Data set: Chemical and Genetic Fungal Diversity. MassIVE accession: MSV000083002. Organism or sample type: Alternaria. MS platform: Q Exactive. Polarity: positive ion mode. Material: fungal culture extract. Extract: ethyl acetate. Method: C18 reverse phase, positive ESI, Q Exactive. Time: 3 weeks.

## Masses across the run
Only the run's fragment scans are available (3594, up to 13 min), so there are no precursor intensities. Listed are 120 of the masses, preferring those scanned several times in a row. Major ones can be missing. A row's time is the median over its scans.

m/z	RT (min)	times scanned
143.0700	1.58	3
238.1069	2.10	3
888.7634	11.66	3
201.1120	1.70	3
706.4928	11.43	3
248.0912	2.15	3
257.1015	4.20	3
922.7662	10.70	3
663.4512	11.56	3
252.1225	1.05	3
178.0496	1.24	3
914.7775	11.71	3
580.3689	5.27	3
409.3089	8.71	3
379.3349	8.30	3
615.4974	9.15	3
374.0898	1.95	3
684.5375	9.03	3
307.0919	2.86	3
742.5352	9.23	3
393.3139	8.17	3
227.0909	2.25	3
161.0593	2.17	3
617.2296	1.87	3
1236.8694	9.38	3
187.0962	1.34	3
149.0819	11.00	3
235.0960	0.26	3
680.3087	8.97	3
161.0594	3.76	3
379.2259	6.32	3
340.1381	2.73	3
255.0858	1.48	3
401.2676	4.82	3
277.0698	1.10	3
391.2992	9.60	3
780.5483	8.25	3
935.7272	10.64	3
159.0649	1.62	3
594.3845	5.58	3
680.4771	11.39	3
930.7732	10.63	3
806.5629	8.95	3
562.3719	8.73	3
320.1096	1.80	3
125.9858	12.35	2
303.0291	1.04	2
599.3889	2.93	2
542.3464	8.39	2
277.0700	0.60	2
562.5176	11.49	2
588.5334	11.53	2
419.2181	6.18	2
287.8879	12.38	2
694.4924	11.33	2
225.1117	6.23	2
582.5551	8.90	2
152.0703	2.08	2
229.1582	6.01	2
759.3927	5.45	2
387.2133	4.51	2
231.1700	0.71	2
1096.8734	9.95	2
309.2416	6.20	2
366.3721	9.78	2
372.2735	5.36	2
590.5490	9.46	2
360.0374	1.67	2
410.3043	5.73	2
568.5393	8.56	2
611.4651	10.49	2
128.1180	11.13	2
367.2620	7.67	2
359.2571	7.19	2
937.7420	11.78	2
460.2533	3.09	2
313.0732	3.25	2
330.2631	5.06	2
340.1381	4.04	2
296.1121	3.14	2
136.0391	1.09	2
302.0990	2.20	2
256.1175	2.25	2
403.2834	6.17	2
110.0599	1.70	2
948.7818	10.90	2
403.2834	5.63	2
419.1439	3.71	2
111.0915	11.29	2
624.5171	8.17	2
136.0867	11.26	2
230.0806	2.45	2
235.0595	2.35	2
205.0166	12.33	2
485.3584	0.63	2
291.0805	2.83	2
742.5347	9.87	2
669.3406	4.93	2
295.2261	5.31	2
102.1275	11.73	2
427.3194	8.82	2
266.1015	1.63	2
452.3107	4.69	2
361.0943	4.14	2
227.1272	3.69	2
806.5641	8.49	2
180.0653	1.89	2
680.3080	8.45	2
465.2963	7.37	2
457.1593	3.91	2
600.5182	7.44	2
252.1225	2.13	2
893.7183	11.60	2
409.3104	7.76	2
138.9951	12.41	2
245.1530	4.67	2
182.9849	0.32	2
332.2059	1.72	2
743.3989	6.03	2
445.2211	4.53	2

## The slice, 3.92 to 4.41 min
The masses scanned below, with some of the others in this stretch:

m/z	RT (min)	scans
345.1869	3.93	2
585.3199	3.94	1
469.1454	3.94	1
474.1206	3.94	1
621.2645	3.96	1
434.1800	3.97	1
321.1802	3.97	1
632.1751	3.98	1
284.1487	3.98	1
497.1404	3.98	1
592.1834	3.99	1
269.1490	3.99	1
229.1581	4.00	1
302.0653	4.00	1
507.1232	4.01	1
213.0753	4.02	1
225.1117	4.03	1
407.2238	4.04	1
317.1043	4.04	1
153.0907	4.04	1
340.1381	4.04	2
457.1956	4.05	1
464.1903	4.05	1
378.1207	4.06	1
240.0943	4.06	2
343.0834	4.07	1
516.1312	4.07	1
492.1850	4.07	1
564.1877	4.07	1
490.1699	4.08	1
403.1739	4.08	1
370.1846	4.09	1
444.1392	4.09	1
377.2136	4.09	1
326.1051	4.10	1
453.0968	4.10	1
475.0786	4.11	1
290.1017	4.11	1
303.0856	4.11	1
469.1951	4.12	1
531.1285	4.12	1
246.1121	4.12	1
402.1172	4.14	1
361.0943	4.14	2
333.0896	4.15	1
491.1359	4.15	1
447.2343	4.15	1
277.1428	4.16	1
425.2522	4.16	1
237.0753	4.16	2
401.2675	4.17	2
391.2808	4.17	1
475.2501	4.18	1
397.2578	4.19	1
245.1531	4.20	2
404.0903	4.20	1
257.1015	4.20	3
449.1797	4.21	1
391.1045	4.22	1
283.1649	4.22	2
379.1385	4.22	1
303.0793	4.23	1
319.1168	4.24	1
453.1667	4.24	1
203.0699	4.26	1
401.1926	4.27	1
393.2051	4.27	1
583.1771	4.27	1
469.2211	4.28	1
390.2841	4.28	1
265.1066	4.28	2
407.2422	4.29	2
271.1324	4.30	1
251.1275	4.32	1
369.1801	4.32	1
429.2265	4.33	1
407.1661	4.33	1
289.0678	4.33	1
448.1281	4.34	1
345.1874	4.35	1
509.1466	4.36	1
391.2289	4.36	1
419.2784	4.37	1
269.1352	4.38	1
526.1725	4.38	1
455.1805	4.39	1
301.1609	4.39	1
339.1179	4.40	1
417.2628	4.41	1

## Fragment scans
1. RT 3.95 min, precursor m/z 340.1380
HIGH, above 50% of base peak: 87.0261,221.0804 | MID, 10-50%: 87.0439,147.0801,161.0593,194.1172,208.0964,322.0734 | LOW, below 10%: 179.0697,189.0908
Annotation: C16H22NO7+; most likely C16H21NO7 as [M+H]+. No structure assigned. This scan alone may not settle the call. Estimated probability 0.80.
Annotated peaks:
- 221.0804 C12H13O4+
- 208.0964 C11H14NO3+
- 194.1172 C11H16NO2+
- 189.0908 C12H13O2+
- 179.0697 C10H11O3+
- 161.0593 C10H9O2+
- 147.0801 C10H11O+
- 87.0439 C4H7O2+

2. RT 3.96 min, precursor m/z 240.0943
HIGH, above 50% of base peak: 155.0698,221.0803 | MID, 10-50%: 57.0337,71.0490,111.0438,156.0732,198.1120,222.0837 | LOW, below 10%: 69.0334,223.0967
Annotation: C12H15O5+; most likely C12H14O5 as [M+H]+. No structure assigned. What was isolated is the M+1 isotope of that ion. Estimated probability 0.86.

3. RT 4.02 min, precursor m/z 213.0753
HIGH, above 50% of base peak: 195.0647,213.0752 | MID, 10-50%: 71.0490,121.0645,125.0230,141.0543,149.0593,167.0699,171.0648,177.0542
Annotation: Composition C10H13O5+; not identified further. Estimated probability 1.00.
Annotated peaks:
- 213.0752 C10H13O5+ precursor
- 195.0647 C10H11O4+ (H2O lost)
- 177.0542 C10H9O3+ (2 H2O lost)
- 171.0648 C8H11O4+ (C2H2O lost)
- 167.0699 C9H11O3+ (CH2O2 lost)
- 149.0593 C9H9O2+ (CH2O2 + H2O lost)
- 141.0543 C7H9O3+ (C3H4O2 lost)
- 125.0230 C6H5O3+ (C4H8O2 lost)
- 121.0645 C8H9O+ (C2H4O4 lost)
- 71.0490 C4H7O+

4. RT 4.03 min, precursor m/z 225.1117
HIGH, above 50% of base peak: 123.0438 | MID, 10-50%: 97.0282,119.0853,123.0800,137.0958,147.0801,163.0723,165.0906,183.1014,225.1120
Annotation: C12H17O4+; most likely C12H16O4 as [M+H]+. No structure assigned. Estimated probability 0.96.
Annotated peaks:
- 225.1120 C12H17O4+ precursor
- 183.1014 C10H15O3+ (C2H2O lost)
- 165.0906 C10H13O2+ (C2H4O2 lost)
- 147.0801 C10H11O+ (C2H6O3 lost)
- 137.0958 C9H13O+ (C3H4O3 lost)
- 123.0800 C8H11O+
- 123.0438 C7H7O2+
- 119.0853 C9H11+
- 97.0282 C5H5O2+

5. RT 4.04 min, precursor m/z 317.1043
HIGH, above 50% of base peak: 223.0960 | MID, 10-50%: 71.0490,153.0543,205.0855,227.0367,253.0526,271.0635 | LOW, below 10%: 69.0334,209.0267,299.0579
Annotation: Precursor loses C2H6O to 271.0635. Formula candidates: C14H21O6S+ 0.53. If right, neutral C14H20O6S, [M+H]+. Under C14H21O6S+: fragment formulas: 271.0635 C12H15O5S+, 253.0526 C12H13O4S+, 227.0367 C10H11O4S+, 223.0960 C12H15O4+, 205.0855 C12H13O3+, 153.0543 C8H9O3+, 71.0490 C4H7O+, 69.0334 C4H5O+.

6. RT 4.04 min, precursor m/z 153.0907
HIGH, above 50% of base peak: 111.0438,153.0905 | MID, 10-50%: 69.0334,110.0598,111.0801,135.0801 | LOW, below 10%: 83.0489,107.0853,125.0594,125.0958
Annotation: Composition C9H13O2+; not identified further. May be an in-source fragment. Estimated probability 1.00.
Annotated peaks:
- 153.0905 C9H13O2+ precursor
- 135.0801 C9H11O+ (H2O lost)
- 125.0958 C8H13O+ (CO lost)
- 125.0594 C7H9O2+ (C2H4 lost)
- 111.0801 C7H11O+ (C2H2O lost)
- 111.0438 C6H7O2+ (C3H6 lost)
- 107.0853 C8H11+ (CH2O2 lost)
- 83.0489 C5H7O+ (C4H6O lost)
- 69.0334 C4H5O+ (C5H8O lost)

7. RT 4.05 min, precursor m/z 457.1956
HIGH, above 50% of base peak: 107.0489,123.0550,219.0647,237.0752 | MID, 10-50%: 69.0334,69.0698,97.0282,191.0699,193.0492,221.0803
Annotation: Ion formula probably C24H29N2O7+. Estimated probability 0.60.
Annotated peaks:
- 237.0752 C12H13O5+
- 221.0803 C12H13O4+
- 219.0647 C12H11O4+
- 193.0492 C10H9O4+
- 191.0699 C11H11O3+
- 123.0550 C6H7N2O+
- 107.0489 C7H7O+
- 97.0282 C5H5O2+
- 69.0698 C5H9+
- 69.0334 C4H5O+

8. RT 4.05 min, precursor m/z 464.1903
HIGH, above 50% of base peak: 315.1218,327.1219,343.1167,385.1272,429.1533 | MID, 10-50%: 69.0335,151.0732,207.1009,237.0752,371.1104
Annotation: Composition C23H30NO9+; not identified further. Estimated probability 0.91.
Annotated peaks:
- 429.1533 C23H25O8+ (H2O + NH3 lost)
- 385.1272 C21H21O7+
- 371.1104 C20H19O7+
- 343.1167 C19H19O6+
- 327.1219 C19H19O5+
- 315.1218 C18H19O5+
- 237.0752 C12H13O5+
- 207.1009 C12H15O3+
- 69.0335 C4H5O+

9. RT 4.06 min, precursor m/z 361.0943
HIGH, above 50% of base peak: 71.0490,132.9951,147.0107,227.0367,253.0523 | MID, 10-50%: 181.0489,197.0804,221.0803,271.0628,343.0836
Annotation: C15H21O8S+; most likely C15H20O8S as [M+H]+. No structure assigned. Estimated probability 0.98.
Annotated peaks:
- 343.0836 C15H19O7S+ (H2O lost)
- 271.0628 C12H15O5S+ (C3H6O3 lost)
- 253.0523 C12H13O4S+
- 227.0367 C10H11O4S+
- 221.0803 C12H13O4+
- 197.0804 C10H13O4+
- 181.0489 C9H9O4+
- 147.0107 C5H7O3S+
- 132.9951 C4H5O3S+
- 71.0490 C4H7O+
Chance of each structure for C15H20O8S [M+H]+:
- CCCC(=O)c1c(O)cc(CC(O)CSCC(O)C(=O)O)oc1=O (in silico), p=11%
- something else, p=89%

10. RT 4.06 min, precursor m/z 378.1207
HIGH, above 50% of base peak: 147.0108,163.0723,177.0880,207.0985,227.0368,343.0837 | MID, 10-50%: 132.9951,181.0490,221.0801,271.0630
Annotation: Composition C15H24NO8S+; not identified further. This ion alone may not settle the call. Estimated probability 0.93.
Annotated peaks:
- 343.0837 C15H19O7S+ (H2O + NH3 lost)
- 271.0630 C12H15O5S+
- 227.0368 C10H11O4S+
- 221.0801 C12H13O4+
- 181.0490 C9H9O4+
- 147.0108 C5H7O3S+
- 132.9951 C4H5O3S+

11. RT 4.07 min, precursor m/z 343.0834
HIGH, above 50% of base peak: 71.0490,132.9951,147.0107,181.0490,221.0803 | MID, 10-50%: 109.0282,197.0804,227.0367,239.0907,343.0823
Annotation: Appears at about the same time as scan 9, and the two masses fit one molecule, C15H20O8S, as [M+H]+ there and [M+H-H2O]+ here. That would make the ion C15H19O7S+.
Annotated peaks:
- 343.0823 C15H19O7S+ precursor
- 239.0907 C12H15O5+
- 227.0367 C10H11O4S+
- 221.0803 C12H13O4+
- 197.0804 C10H13O4+
- 181.0490 C9H9O4+
- 147.0107 C5H7O3S+
- 132.9951 C4H5O3S+
- 109.0282 C6H5O2+
- 71.0490 C4H7O+

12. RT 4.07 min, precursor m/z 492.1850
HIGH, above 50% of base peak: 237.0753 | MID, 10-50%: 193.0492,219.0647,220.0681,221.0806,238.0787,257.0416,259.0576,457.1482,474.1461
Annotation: Composition C24H30NO10+; not identified further. Estimated probability 0.94.
Annotated peaks:
- 457.1482 C24H25O9+ (H2O + NH3 lost)
- 237.0753 C12H13O5+
- 221.0806 C12H13O4+
- 219.0647 C12H11O4+
- 193.0492 C10H9O4+

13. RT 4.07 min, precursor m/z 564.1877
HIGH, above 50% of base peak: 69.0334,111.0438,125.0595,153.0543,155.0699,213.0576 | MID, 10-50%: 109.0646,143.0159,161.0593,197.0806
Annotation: Low-mass fragments fit 155.0699 C8H11O3+, 153.0543 C8H9O3+, 125.0595 C7H9O2+, 111.0438 C6H7O2+, 109.0646 C7H9O+, 69.0334 C4H5O+. Formula candidates: C27H34NO10S+ 0.11.

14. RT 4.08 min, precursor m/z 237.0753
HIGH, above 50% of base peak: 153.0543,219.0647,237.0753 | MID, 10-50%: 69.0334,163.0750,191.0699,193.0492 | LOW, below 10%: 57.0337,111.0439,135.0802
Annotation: Composition C12H13O5+; not identified further. Estimated probability 1.00.
Annotated peaks:
- 237.0753 C12H13O5+ precursor
- 219.0647 C12H11O4+ (H2O lost)
- 193.0492 C10H9O4+ (C2H4O lost)
- 191.0699 C11H11O3+ (CH2O2 lost)
- 163.0750 C10H11O2+ (C2H2O3 lost)
- 153.0543 C8H9O3+ (C4H4O2 lost)
- 135.0802 C9H11O+
- 111.0439 C6H7O2+
- 69.0334 C4H5O+
- 57.0337 C3H5O+

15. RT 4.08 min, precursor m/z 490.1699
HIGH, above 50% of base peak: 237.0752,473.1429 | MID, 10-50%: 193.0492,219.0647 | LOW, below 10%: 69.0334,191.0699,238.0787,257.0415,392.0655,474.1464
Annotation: Composition C24H28NO10+; not identified further. Estimated probability 0.99.
Annotated peaks:
- 473.1429 C24H25O10+ (NH3 lost)
- 237.0752 C12H13O5+
- 219.0647 C12H11O4+
- 193.0492 C10H9O4+
- 191.0699 C11H11O3+
- 69.0334 C4H5O+

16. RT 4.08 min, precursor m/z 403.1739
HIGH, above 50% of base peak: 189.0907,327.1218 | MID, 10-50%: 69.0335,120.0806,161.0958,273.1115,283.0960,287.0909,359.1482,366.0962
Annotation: Formula candidates: C22H27O7+ 0.75. If right, neutral C22H26O7, [M+H]+. Under C22H27O7+: assigned product ions: 359.1482 C20H23O6+, 327.1218 C19H19O5+, 287.0909 C16H15O5+, 283.0960 C17H15O4+, 273.1115 C16H17O4+, 189.0907 C12H13O2+, 161.0958 C11H13O+, 69.0335 C4H5O+.

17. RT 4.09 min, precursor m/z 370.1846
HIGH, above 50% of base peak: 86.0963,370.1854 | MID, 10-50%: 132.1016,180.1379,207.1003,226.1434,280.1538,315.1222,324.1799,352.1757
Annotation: C18H28NO7+; most likely C18H27NO7 as [M+H]+. No structure assigned. Estimated probability 0.84.
Annotated peaks:
- 370.1854 C18H28NO7+ precursor
- 352.1757 C18H26NO6+ (H2O lost)
- 324.1799 C17H26NO5+ (CH2O2 lost)
- 280.1538 C15H22NO4+ (C3H6O3 lost)
- 226.1434 C12H20NO3+
- 207.1003 C12H15O3+
- 180.1379 C11H18NO+
- 132.1016 C6H14NO2+
- 86.0963 C5H12N+

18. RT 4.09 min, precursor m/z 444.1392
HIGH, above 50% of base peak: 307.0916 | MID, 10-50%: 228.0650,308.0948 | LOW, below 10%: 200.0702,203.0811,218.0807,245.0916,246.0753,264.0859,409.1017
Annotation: Best formula C21H21N3O8 as [M+H]+; not identified further.
Annotated peaks:
- 307.0916 C14H15N2O6+
- 245.0916 C13H13N2O3+
- 228.0650 C13H10NO3+
- 218.0807 C12H12NO3+

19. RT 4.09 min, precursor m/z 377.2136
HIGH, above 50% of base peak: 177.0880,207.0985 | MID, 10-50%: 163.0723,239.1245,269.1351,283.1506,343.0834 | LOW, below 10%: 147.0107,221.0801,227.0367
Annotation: C14H28N6O6, [M+H]+: COCN(CO)c1nc(N(COC)COC)nc(N(COC)COC)n1 or an isomer (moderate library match).
Annotated peaks:
- 283.1506 C11H19N6O3+
- 207.0985 C8H11N6O+
- 177.0880 C7H9N6+
- 163.0723 C6H7N6+

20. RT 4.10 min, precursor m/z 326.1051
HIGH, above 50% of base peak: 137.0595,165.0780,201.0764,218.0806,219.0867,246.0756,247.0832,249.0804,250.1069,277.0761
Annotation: C15H20NO5S+; most likely C15H19NO5S as [M+H]+. No structure assigned. Estimated probability 0.71.
Annotated peaks:
- 277.0761 C14H15NO3S+•
- 250.1069 C13H16NO4+ (C2H4OS lost)
- 249.0804 C13H15NO2S+•
- 247.0832 C13H13NO4+•
- 246.0756 C13H12NO4+
- 218.0806 C12H12NO3+
- 165.0780 C9H11NO2+•
- 137.0595 C8H9O2+

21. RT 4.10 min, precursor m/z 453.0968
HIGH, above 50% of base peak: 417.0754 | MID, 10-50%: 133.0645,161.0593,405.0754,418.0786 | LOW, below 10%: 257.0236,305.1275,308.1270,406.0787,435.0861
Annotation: Ion formula probably C21H23Cl2N2O5+. Estimated probability 0.51.
Annotated peaks:
- 417.0754 C21H19Cl2N2O3+ (2 H2O lost)
- 405.0754 C20H19Cl2N2O3+ (CH4O2 lost)
- 308.1270 C19H18NO3+
- 161.0593 C10H9O2+
- 133.0645 C9H9O+

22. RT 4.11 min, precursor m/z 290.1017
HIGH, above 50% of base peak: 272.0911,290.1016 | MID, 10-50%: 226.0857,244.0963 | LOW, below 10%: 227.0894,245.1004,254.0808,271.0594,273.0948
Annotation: Composition C15H16NO5+; not identified further. Estimated probability 1.00.
Annotated peaks:
- 290.1016 C15H16NO5+ precursor
- 272.0911 C15H14NO4+ (H2O lost)
- 244.0963 C14H14NO3+ (CH2O2 lost)
- 226.0857 C14H12NO2+ (CH2O2 + H2O lost)

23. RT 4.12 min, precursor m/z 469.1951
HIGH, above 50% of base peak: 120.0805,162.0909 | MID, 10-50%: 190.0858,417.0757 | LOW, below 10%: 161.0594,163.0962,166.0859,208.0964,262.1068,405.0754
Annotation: Low-mass fragments fit 120.0805 C8H10N+. Formula candidates: C25H29N2O7+ 0.25. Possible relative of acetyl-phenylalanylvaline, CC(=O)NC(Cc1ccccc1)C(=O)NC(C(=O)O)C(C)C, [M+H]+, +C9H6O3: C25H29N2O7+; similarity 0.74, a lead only.

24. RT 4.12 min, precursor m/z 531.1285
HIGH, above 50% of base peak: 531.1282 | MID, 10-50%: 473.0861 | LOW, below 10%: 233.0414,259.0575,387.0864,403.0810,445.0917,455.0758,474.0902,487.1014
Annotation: Ion formula probably C29H23O10+. This scan alone may not settle the call. Estimated probability 0.58.
Annotated peaks:
- 531.1282 C29H23O10+ precursor
- 487.1014 C27H19O9+ (C2H4O lost)
- 473.0861 C26H17O9+ (C3H6O lost)
- 455.0758 C26H15O8+ (C3H8O2 lost)
- 445.0917 C25H17O8+ (C4H6O2 lost)
- 403.0810 C23H15O7+
- 387.0864 C23H15O6+

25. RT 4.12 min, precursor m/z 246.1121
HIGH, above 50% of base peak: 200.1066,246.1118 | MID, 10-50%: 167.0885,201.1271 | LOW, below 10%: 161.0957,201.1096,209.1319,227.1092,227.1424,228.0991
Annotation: Composition C14H16NO3+; not identified further. Estimated probability 0.97.
Annotated peaks:
- 246.1118 C14H16NO3+ precursor
- 200.1066 C13H14NO+ (CH2O2 lost)
- 161.0957 C11H13O+ (C3H3NO2 lost)

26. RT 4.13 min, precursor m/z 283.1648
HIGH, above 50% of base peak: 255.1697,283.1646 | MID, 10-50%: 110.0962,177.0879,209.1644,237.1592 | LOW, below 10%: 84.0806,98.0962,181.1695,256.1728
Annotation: Composition C14H23N2O4+; not identified further. Estimated probability 0.94.
Annotated peaks:
- 283.1646 C14H23N2O4+ precursor
- 255.1697 C13H23N2O3+ (CO lost)
- 237.1592 C13H21N2O2+ (CH2O2 lost)
- 209.1644 C12H21N2O+ (C2H2O3 lost)
- 181.1695 C11H21N2+
- 110.0962 C7H12N+
- 98.0962 C6H12N+
- 84.0806 C5H10N+

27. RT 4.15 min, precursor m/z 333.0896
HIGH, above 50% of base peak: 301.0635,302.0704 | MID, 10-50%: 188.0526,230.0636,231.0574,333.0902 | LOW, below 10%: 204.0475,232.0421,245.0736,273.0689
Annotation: C16H17N2O4S+; most likely C16H16N2O4S as [M+H]+. No structure assigned. Estimated probability 0.94.
Annotated peaks:
- 333.0902 C16H17N2O4S+ precursor
- 302.0704 C15H14N2O3S+•
- 301.0635 C15H13N2O3S+ (CH4O lost)
- 273.0689 C14H13N2O2S+ (C2H4O2 lost)
- 245.0736 C13H13N2OS+ (C3H4O3 lost)
- 232.0421 C12H10NO2S+
- 231.0574 C12H11N2OS+
- 230.0636 C13H12NOS+
- 204.0475 C11H10NOS+
- 188.0526 C11H10NS+

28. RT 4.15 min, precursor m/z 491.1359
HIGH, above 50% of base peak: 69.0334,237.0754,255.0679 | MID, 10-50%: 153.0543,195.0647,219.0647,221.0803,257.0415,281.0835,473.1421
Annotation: Low-mass fragments fit 153.0543 C8H9O3+, 69.0334 C4H5O+. Formula candidates: C24H27O9S+ 0.21.

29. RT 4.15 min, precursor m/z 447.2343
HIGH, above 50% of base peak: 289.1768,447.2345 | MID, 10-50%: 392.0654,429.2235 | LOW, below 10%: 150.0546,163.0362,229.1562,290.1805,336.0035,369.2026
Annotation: Ion formula probably C23H36NaO7+. Estimated probability 0.83.
Annotated peaks:
- 447.2345 C23H36NaO7+ precursor
- 429.2235 C23H34NaO6+ (H2O lost)
- 369.2026 C21H30NaO4+ (C2H6O3 lost)
- 289.1768 C16H26NaO3+
- 229.1562 C14H22NaO+
- 163.0362 C7H8NaO3+

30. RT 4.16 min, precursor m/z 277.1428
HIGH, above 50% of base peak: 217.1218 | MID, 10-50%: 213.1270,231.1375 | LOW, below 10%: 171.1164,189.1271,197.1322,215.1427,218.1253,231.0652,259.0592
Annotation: Composition C16H21O4+; not identified further. Estimated probability 1.00.
Annotated peaks:
- 231.1375 C15H19O2+ (CH2O2 lost)
- 217.1218 C14H17O2+ (C2H4O2 lost)
- 215.1427 C15H19O+ (CH2O3 lost)
- 213.1270 C15H17O+ (CH2O2 + H2O lost)
- 197.1322 C15H17+ (CH4O4 lost)
- 189.1271 C13H17O+ (C3H4O3 lost)
- 171.1164 C13H15+

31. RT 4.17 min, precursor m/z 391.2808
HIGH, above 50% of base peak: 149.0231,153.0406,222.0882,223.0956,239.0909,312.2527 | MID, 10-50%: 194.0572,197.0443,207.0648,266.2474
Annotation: Not annotated.

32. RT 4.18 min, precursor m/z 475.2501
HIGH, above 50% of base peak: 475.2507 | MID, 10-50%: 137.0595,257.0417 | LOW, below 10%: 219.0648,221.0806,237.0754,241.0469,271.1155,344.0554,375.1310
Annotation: C21H40NaO10+; most likely C21H40O10 as [M+Na]+. No structure assigned. This ion alone may not settle the call. Estimated probability 0.81.
Annotated peaks:
- 475.2507 C21H40NaO10+ precursor
- 271.1155 C11H20NaO6+
- 237.0754 C12H13O5+
- 221.0806 C12H13O4+
- 219.0648 C12H11O4+
- 137.0595 C8H9O2+

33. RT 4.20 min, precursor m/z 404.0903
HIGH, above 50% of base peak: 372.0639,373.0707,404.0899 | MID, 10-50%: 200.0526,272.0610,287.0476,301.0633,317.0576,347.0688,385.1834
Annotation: Precursor loses CH4O to 372.0639. Formula candidates: C18H18N3O6S+ 0.89; C12H19N3NaO11+ 0.11. If right, neutral C18H17N3O6S, [M+H]+. Under C18H18N3O6S+: fragments: 372.0639 C17H14N3O5S+, 347.0688 C16H15N2O5S+, 317.0576 C15H13N2O4S+, 301.0633 C15H13N2O3S+, 287.0476 C14H11N2O3S+, 200.0526 C12H10NS+.

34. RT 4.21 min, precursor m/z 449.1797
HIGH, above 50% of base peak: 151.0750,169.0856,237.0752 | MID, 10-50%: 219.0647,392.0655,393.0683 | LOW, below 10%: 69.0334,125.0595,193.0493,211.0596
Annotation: Ion formula probably C23H29O9+. Estimated probability 0.81.
Annotated peaks:
- 237.0752 C12H13O5+
- 219.0647 C12H11O4+
- 211.0596 C10H11O5+
- 193.0493 C10H9O4+
- 169.0856 C9H13O3+
- 151.0750 C9H11O2+
- 125.0595 C7H9O2+
- 69.0334 C4H5O+

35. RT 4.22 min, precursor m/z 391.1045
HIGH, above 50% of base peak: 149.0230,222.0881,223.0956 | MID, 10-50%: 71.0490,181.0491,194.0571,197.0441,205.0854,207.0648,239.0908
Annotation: Formula candidates: C16H23O9S+ 0.89. If right, neutral C16H22O9S, [M+H]+. Under C16H23O9S+: assigned product ions: 239.0908 C12H15O5+, 223.0956 C12H15O4+, 207.0648 C11H11O4+, 205.0854 C12H13O3+, 197.0441 C9H9O5+, 181.0491 C9H9O4+, 149.0230 C8H5O3+, 71.0490 C4H7O+.

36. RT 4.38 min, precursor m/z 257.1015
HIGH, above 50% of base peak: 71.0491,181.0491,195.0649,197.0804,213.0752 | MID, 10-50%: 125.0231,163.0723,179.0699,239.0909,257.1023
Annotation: C12H17O6+; most likely C12H16O6 as [M+H]+. No structure assigned. Estimated probability 0.96.
Annotated peaks:
- 257.1023 C12H17O6+ precursor
- 239.0909 C12H15O5+ (H2O lost)
- 213.0752 C10H13O5+ (C2H4O lost)
- 197.0804 C10H13O4+ (C2H4O2 lost)
- 195.0649 C10H11O4+ (C2H6O2 lost)
- 181.0491 C9H9O4+ (C3H8O2 lost)
- 179.0699 C10H11O3+ (C2H6O3 lost)
- 125.0231 C6H5O3+
- 71.0491 C4H7O+
Chance of each structure for C12H16O6 [M+H]+:
- CC(O)Cc1cc2c(c(=O)o1)C(O)C(O)C(C)O2, p=38%
- 3-butanoyl-6-(1,2-dihydroxypropyl)-4-hydroxypyran-2-one, CCCC(=O)c1c(O)cc(C(O)C(C)O)oc1=O, p=4%
- something else, p=58%

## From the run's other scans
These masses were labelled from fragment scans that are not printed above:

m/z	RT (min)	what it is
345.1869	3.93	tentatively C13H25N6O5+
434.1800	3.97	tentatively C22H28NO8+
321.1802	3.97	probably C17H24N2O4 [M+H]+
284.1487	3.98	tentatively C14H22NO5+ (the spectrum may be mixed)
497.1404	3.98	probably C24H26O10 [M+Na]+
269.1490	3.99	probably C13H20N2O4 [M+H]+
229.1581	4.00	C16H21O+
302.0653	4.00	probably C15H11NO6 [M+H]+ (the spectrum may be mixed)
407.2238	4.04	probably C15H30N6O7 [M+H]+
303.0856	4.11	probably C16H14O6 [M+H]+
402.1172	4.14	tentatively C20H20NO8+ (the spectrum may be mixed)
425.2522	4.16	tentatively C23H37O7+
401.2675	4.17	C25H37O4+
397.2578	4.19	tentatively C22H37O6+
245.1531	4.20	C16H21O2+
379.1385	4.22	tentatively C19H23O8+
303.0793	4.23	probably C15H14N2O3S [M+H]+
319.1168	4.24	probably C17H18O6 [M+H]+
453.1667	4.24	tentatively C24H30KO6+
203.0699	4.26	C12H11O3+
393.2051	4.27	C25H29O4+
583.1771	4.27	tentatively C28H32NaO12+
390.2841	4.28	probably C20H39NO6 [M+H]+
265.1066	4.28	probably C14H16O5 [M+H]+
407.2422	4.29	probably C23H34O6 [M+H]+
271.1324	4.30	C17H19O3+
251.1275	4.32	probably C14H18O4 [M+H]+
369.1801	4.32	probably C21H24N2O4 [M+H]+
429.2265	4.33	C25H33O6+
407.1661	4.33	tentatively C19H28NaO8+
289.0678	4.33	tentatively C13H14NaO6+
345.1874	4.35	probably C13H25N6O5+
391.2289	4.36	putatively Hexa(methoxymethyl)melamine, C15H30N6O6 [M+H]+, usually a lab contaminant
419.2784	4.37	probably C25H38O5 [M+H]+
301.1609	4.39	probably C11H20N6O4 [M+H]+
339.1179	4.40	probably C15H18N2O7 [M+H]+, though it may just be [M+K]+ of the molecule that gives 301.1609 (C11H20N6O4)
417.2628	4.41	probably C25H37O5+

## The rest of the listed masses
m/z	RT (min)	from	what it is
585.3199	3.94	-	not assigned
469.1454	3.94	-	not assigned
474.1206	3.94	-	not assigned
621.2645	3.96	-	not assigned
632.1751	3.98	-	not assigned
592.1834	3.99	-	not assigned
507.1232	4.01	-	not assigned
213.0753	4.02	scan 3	C10H13O5+
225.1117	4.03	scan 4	probably C12H16O4 [M+H]+
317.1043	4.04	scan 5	not assigned
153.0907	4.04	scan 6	C9H13O2+
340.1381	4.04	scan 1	probably C16H21NO7 [M+H]+
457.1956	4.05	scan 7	tentatively C24H29N2O7+
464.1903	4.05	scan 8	C23H30NO9+
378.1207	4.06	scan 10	probably C15H24NO8S+
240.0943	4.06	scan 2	perhaps an isotope peak of C12H15O5+
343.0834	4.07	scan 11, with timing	probably [M+H-H2O]+ of the molecule that gives 361.0943 (C15H20O8S)
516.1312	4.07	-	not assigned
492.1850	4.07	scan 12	C24H30NO10+
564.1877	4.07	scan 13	not assigned
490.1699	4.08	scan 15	C24H28NO10+
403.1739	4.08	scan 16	not assigned
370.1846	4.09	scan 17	probably C18H27NO7 [M+H]+
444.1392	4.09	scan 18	probably C21H21N3O8 [M+H]+
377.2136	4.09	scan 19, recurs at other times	tentatively COCN(CO)c1nc(N(COC)COC)nc(N(COC)COC)n1 or an isomer, C14H28N6O6 [M+H]+, usually a lab contaminant (perhaps background, or a peak's tail)
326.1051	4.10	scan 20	probably C15H19NO5S [M+H]+
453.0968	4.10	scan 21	tentatively C21H23Cl2N2O5+
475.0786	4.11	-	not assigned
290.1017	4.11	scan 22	C15H16NO5+
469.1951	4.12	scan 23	not assigned
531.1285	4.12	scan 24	tentatively C29H23O10+
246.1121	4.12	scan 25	C14H16NO3+
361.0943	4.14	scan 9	probably C15H20O8S [M+H]+
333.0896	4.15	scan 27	probably C16H16N2O4S [M+H]+
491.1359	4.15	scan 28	not assigned
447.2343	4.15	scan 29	tentatively C23H36NaO7+
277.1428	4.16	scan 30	C16H21O4+
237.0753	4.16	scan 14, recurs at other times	C12H13O5+ (perhaps background, or a peak's tail)
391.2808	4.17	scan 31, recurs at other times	not assigned (perhaps background, or a peak's tail)
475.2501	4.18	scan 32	probably C21H40O10 [M+Na]+
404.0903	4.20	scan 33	not assigned
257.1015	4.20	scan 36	probably C12H16O6 [M+H]+
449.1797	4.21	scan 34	tentatively C23H29O9+
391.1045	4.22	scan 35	not assigned
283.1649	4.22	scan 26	C14H23N2O4+
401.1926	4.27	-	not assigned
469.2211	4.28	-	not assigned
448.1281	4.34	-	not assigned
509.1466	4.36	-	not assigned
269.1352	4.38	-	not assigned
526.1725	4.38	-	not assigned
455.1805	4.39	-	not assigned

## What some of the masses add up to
- At 4.14 min, 2 masses probably come from one molecule, C15H20O8S: 361.0943 [M+H]+ and 343.0834 [M+H-H2O]+.